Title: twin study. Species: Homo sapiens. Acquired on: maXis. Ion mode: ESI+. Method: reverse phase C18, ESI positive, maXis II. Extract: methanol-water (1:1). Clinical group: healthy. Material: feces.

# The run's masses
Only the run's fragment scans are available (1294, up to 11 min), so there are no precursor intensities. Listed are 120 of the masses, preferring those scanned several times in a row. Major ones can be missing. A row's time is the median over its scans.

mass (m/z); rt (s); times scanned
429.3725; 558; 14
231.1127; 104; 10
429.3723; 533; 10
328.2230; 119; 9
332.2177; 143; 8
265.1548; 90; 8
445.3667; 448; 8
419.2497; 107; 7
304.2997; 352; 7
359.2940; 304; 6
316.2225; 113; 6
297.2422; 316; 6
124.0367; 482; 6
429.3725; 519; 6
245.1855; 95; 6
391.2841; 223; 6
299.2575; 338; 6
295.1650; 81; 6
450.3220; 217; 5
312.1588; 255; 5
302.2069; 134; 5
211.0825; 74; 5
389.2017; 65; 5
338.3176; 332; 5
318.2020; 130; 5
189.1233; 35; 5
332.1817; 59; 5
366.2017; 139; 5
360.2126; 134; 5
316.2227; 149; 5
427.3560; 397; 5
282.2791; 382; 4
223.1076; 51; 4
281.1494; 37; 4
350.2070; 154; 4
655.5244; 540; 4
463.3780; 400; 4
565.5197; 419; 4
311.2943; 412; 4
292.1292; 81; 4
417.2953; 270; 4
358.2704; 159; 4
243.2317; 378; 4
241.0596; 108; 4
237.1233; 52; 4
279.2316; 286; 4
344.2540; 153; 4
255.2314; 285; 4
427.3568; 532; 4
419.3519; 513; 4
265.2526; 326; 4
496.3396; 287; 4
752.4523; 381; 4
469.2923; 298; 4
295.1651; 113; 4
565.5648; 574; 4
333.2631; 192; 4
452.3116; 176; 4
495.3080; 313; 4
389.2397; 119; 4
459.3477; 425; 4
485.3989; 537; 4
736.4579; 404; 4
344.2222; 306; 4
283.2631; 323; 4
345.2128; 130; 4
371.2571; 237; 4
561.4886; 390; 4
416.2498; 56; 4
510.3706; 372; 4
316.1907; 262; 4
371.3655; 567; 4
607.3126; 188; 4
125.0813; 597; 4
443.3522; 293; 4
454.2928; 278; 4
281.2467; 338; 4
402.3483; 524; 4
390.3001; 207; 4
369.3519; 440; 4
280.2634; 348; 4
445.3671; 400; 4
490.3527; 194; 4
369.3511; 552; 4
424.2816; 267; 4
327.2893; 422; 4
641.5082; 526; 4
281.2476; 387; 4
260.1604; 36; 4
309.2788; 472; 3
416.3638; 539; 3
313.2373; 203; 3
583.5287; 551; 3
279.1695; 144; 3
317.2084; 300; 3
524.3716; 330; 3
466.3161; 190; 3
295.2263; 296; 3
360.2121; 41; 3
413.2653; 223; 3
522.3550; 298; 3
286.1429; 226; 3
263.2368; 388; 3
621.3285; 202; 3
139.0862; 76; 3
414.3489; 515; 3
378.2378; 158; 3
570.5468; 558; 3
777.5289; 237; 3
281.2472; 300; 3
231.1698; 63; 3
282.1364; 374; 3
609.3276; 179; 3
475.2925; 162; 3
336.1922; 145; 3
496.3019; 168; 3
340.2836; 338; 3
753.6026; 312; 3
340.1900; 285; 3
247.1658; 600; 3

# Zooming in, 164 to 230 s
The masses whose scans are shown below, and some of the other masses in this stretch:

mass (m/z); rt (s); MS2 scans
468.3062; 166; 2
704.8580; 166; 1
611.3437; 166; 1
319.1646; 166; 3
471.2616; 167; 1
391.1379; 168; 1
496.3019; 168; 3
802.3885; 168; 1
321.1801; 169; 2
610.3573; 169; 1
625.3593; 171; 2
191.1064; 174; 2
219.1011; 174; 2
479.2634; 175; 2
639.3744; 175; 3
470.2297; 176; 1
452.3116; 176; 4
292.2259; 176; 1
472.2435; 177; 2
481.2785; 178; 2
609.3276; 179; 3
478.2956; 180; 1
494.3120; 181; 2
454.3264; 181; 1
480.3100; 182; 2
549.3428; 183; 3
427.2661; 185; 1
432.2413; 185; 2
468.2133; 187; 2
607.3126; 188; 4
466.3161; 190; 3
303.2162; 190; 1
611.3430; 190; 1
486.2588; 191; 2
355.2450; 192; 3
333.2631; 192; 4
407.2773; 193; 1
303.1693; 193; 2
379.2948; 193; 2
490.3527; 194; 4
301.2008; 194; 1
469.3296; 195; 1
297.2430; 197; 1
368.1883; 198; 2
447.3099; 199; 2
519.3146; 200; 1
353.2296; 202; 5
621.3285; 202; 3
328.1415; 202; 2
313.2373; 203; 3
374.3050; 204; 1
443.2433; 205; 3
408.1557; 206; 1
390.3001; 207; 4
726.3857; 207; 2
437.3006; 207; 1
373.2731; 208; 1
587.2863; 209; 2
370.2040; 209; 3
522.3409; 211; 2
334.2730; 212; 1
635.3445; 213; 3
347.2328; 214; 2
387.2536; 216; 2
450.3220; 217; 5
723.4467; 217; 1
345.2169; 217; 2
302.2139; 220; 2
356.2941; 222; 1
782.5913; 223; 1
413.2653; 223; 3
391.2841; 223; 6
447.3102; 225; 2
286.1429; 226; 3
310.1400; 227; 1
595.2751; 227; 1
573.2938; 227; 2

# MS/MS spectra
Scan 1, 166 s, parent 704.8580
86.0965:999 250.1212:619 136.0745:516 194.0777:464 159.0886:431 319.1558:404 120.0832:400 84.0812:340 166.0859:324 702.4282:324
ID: Fragments with one fitting formula: 166.0859 C9H12NO2+, 86.0965 C5H12N+. Possible markers: 86.0965 (leucine or isoleucine immonium).

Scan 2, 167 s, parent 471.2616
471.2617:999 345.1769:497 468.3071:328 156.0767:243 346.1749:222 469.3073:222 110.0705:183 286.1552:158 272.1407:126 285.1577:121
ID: Fragments with one fitting formula: 110.0705 C5H8N3+. Possible markers: 110.0705 (histidine immonium).

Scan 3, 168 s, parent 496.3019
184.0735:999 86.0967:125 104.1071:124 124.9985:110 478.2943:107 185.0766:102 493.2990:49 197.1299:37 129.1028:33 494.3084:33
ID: A weak lead: PC 15:0, C23H46NO8P, [M+H]+. This scan alone may not settle the call. (p = 0.54).
Assigned peaks: 86.0967 C5H12N+; 104.1071 C5H14NO+; 124.9985 C2H6O4P+; 184.0735 C5H15NO4P+

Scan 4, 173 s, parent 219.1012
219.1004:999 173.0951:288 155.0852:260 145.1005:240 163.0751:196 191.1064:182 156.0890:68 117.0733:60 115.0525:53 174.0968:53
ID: Likely formula C13H14O3 ([M+H]+, ion C13H15O3+). (p = 0.95).
Assigned peaks: 145.1005 C11H13+ (C2H2O3 lost); 155.0852 C12H11+ (CH2O2 + H2O lost); 163.0751 C10H11O2+ (C3H4O lost); 173.0951 C12H13O+ (CH2O2 lost); 191.1064 C12H15O2+ (CO lost); 219.1004 precursor
Structure candidates for C13H14O3 [M+H]+, most likely first: 2-(2-methyl-3-oxo-1,2-dihydroinden-5-yl)propanoic acid, CC1Cc2ccc(C(C)C(=O)O)cc2C1=O: 0.12; not listed: 0.88

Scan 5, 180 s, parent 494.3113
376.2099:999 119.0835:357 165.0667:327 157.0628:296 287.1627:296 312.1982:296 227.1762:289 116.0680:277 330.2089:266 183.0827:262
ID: Not annotated.

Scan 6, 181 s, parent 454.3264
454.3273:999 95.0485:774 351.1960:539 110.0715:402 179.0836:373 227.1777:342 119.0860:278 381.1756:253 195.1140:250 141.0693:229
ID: Fragments with one fitting formula: 141.0693 C11H9+.

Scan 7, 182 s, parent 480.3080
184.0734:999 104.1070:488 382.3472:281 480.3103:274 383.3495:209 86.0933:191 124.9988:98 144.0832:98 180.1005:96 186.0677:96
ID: lysophosphatidylcholine; LPC 15:1; C23H46NO7P; [M+H]+.
Assigned peaks: 104.1070 C5H14NO+; 124.9988 C2H6O4P+; 180.1005 C10H14NO2+; 184.0734 C5H15NO4P+; 480.3103 precursor

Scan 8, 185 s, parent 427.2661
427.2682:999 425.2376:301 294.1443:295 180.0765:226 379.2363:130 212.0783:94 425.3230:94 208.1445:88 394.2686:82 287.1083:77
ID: No annotation.

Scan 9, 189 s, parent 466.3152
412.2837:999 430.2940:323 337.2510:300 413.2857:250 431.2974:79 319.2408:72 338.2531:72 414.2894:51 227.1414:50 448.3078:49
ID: Neutral formula C26H43NO6 ([M+H]+); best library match glycocholic acid, SMILES CC(CCC(=O)NCC(=O)O)C1CCC2C3C(O)CC4CC(O)CCC4(C)C3CC(O)C12C.
Assigned peaks: 227.1414 C16H19O+; 319.2408 C24H31+; 337.2510 C24H33O+; 412.2837 C26H38NO3+ (3 H2O lost); 430.2940 C26H40NO4+ (2 H2O lost)

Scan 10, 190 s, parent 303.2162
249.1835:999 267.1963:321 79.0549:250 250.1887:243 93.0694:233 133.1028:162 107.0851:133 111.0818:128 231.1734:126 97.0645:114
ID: Composition C16H31O5+; not identified further. (p = 0.92).
Assigned peaks: 93.0694 C7H9+; 97.0645 C6H9O+; 107.0851 C8H11+; 231.1734 C16H23O+; 249.1835 C16H25O2+ (3 H2O lost)

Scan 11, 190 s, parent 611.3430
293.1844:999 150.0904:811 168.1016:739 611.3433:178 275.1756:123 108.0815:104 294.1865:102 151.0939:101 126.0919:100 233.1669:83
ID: Likely formula C33H46N4O7 ([M+H]+, ion C33H47N4O7+). (p = 0.79). Likely class: Tetrapyrroles and derivatives. This scan alone may not settle the call.
Assigned peaks: 126.0919 C7H12NO+; 150.0904 C9H12NO+; 168.1016 C9H14NO2+; 275.1756 C16H23N2O2+; 293.1844 C16H25N2O3+; 611.3433 precursor

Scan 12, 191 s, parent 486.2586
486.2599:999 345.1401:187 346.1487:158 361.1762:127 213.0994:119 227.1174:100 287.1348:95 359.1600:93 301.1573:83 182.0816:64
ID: Unassigned.

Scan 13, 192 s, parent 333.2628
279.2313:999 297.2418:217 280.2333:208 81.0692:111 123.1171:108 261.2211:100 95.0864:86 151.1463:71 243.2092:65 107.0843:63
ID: Likely formula C18H36O5 ([M+H]+, ion C18H37O5+). This scan alone may not settle the call. (p = 0.93).
Assigned peaks: 81.0692 C6H9+; 107.0843 C8H11+; 123.1171 C9H15+; 243.2092 C18H27+; 261.2211 C18H29O+; 279.2313 C18H31O2+ (3 H2O lost); 297.2418 C18H33O3+ (2 H2O lost)

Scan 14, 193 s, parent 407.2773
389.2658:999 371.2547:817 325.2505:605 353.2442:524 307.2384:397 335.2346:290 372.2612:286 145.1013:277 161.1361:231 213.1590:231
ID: Ion formula probably C24H39O5+.

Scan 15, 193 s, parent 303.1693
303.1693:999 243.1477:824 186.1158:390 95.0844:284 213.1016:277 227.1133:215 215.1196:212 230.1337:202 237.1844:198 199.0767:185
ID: Ion formula probably C17H23N2O3+.

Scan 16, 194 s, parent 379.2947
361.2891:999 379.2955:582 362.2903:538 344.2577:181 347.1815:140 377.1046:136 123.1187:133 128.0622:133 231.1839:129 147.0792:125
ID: Ion formula probably C22H39N2O3+.

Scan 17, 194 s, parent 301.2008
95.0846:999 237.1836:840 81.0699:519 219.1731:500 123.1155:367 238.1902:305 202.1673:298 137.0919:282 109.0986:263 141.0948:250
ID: Composition C16H29O5+; not identified further. (p = 0.94).
Assigned peaks: 81.0699 C6H9+; 95.0846 C7H11+; 123.1155 C9H15+; 219.1731 C15H23O+; 237.1836 C15H25O2+ (CH2O2 + H2O lost)

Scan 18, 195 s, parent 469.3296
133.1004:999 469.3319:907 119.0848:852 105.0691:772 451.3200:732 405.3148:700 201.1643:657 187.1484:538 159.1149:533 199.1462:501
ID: Composition C30H45O4+; not identified further.

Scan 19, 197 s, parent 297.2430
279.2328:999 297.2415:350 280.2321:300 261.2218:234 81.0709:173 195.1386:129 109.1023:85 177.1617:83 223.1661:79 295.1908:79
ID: Comes out with scan 13, and together they fit one molecule, C18H36O5, as [M+H]+ there and [M+H-2H2O]+ here. So this ion is probably C18H33O3+.

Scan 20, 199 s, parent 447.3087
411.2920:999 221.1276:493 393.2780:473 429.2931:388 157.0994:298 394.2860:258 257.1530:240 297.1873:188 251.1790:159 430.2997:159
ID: Composition C27H43O5+; not identified further. This scan alone may not settle the call.

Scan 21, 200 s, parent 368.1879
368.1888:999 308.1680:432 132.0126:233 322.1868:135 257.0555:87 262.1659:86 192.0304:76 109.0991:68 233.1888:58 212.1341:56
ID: Ion formula probably C19H30NO4S+. This scan alone may not settle the call.

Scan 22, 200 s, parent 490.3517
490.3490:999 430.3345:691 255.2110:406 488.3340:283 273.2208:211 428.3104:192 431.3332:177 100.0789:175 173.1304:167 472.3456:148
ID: Ion formula probably C29H48NO5+.

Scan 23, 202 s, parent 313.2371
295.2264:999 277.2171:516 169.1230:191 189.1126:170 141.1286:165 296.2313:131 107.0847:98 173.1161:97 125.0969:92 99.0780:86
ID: Likely formula C18H32O4 ([M+H]+, ion C18H33O4+).

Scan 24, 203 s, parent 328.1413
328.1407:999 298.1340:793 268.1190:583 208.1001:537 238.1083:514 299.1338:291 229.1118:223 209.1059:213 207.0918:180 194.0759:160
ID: Mass differences fit C2H4O2 to 268.1190.

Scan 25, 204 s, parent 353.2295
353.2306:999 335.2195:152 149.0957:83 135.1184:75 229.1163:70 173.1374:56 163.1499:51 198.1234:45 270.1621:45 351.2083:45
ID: Fragments with one fitting formula: 149.0957 C10H13O+.

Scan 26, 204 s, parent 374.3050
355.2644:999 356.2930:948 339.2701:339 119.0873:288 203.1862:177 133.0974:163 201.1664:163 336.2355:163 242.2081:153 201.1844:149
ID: Ion formula probably C24H40NO2+. Some main peaks are unassigned, so the spectrum may be mixed.

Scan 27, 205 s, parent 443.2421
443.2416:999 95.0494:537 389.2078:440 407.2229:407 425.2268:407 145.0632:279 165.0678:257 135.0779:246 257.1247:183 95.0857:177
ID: Composition C26H35O6+; not identified further.

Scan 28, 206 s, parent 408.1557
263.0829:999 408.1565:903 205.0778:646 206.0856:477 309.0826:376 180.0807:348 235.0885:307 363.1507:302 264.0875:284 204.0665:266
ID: No confident match or formula.

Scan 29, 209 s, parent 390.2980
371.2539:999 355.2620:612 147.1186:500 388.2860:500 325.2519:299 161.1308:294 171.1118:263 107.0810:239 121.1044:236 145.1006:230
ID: Composition C24H40NO3+; not identified further. This scan alone may not settle the call. Some main peaks are unassigned, so the spectrum may be mixed.

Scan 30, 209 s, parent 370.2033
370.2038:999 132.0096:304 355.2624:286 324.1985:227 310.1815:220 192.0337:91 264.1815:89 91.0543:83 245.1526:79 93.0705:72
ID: Ion formula probably C19H32NO4S+. This scan alone may not settle the call.

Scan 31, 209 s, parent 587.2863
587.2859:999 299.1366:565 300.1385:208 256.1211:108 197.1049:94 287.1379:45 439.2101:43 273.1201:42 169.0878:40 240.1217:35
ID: Ion formula probably C33H39N4O6+.

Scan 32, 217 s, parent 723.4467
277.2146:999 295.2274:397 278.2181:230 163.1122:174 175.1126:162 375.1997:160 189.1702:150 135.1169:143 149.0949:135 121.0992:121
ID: Fragments with one fitting formula: 135.1169 C10H15+.

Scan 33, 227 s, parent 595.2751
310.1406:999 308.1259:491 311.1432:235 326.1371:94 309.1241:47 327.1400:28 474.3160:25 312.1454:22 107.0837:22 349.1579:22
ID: Likely formula C34H40N2O6 ([M+Na]+, ion C34H40N2NaO6+). Another ion of the same compound would help confirm this. (p = 0.89).
Assigned peaks: 308.1259 C19H18NO3+; 309.1241 C21H18NaO+; 310.1406 C17H21NNaO3+; 326.1371 C19H20NO4+

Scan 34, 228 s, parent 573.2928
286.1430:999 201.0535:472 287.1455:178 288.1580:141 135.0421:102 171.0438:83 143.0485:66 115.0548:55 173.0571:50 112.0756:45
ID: Appears at about the same time as scan 33, and together they fit one molecule, C34H40N2O6, as [M+Na]+ there and [M+H]+ here. That would make the ion C34H41N2O6+.
Assigned peaks: 112.0756 C6H10NO+; 143.0485 C10H7O+; 171.0438 C11H7O2+; 201.0535 C12H9O3+; 286.1430 C17H20NO3+; 288.1580 C17H22NO3+

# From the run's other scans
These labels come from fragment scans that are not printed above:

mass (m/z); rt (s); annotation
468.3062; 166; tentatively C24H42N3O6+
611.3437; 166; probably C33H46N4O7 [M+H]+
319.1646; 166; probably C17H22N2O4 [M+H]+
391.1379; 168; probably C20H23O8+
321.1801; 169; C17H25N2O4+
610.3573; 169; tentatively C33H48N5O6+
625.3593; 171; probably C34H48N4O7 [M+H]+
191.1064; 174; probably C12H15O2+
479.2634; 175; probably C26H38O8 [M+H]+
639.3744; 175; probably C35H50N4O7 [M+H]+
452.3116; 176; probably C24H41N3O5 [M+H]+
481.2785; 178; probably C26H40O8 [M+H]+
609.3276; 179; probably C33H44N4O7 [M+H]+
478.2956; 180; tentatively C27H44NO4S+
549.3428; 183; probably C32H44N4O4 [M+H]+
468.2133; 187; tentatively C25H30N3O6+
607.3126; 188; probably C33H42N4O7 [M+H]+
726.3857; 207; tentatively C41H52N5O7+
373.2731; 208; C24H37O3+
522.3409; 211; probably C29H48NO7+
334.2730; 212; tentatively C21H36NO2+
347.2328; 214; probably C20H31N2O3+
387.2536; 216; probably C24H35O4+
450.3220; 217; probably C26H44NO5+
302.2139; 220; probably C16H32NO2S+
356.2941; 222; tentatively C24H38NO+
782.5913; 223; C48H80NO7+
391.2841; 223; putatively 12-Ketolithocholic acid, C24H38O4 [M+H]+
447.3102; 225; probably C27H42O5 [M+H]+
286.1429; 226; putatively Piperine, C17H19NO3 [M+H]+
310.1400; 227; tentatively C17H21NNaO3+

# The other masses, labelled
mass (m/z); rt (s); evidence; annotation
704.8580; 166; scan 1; no label
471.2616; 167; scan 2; no label
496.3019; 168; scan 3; tentatively PC 15:0, C23H46NO8P [M+H]+
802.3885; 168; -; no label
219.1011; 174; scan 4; probably C13H14O3 [M+H]+
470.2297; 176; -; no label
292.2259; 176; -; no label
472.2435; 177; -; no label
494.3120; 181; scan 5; no label
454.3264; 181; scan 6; no label
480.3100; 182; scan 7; LPC 15:1, C23H46NO7P [M+H]+
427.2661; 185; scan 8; no label
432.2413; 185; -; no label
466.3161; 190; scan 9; putatively glycocholic acid, C26H43NO6 [M+H]+
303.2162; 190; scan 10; C16H31O5+
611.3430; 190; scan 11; probably C33H46N4O7 [M+H]+
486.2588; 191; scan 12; no label
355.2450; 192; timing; probably [M+Na]+ of the molecule that gives 333.2631 (C18H36O5)
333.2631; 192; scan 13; probably C18H36O5 [M+H]+
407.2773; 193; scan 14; tentatively C24H39O5+
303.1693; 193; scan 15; tentatively C17H23N2O3+
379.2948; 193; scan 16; tentatively C22H39N2O3+
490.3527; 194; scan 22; tentatively C29H48NO5+
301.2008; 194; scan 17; C16H29O5+
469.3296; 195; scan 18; probably C30H45O4+
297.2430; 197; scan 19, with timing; probably [M+H-2H2O]+ of the molecule that gives 333.2631 (C18H36O5)
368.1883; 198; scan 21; tentatively C19H30NO4S+
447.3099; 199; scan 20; probably C27H43O5+
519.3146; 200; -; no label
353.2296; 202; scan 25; no label
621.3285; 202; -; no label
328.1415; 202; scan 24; no label
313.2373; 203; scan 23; probably C18H32O4 [M+H]+
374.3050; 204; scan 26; tentatively C24H40NO2+ (the spectrum may be mixed)
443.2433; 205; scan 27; probably C26H35O6+
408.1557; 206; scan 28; no label
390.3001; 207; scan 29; probably C24H40NO3+ (the spectrum may be mixed)
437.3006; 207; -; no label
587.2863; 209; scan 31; tentatively C33H39N4O6+
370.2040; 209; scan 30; tentatively C19H32NO4S+
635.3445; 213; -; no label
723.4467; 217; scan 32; no label
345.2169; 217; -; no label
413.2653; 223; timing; probably [M+Na]+ of the molecule that gives 391.2841 (putatively 12-Ketolithocholic acid)
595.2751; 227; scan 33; probably C34H40N2O6 [M+Na]+
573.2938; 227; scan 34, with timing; probably [M+H]+ of the molecule that gives 595.2751 (C34H40N2O6)

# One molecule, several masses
- At 192 s, 3 masses probably come from one molecule, C18H36O5: 333.2631 [M+H]+, 355.2450 [M+Na]+ and 297.2430 [M+H-2H2O]+.
- At 223 s, 2 masses probably come from one molecule, putatively 12-Ketolithocholic acid (C24H38O4): 391.2841 [M+H]+ and 413.2653 [M+Na]+.
- At 227 s, 2 masses probably come from one molecule, C34H40N2O6: 595.2751 [M+Na]+ and 573.2938 [M+H]+.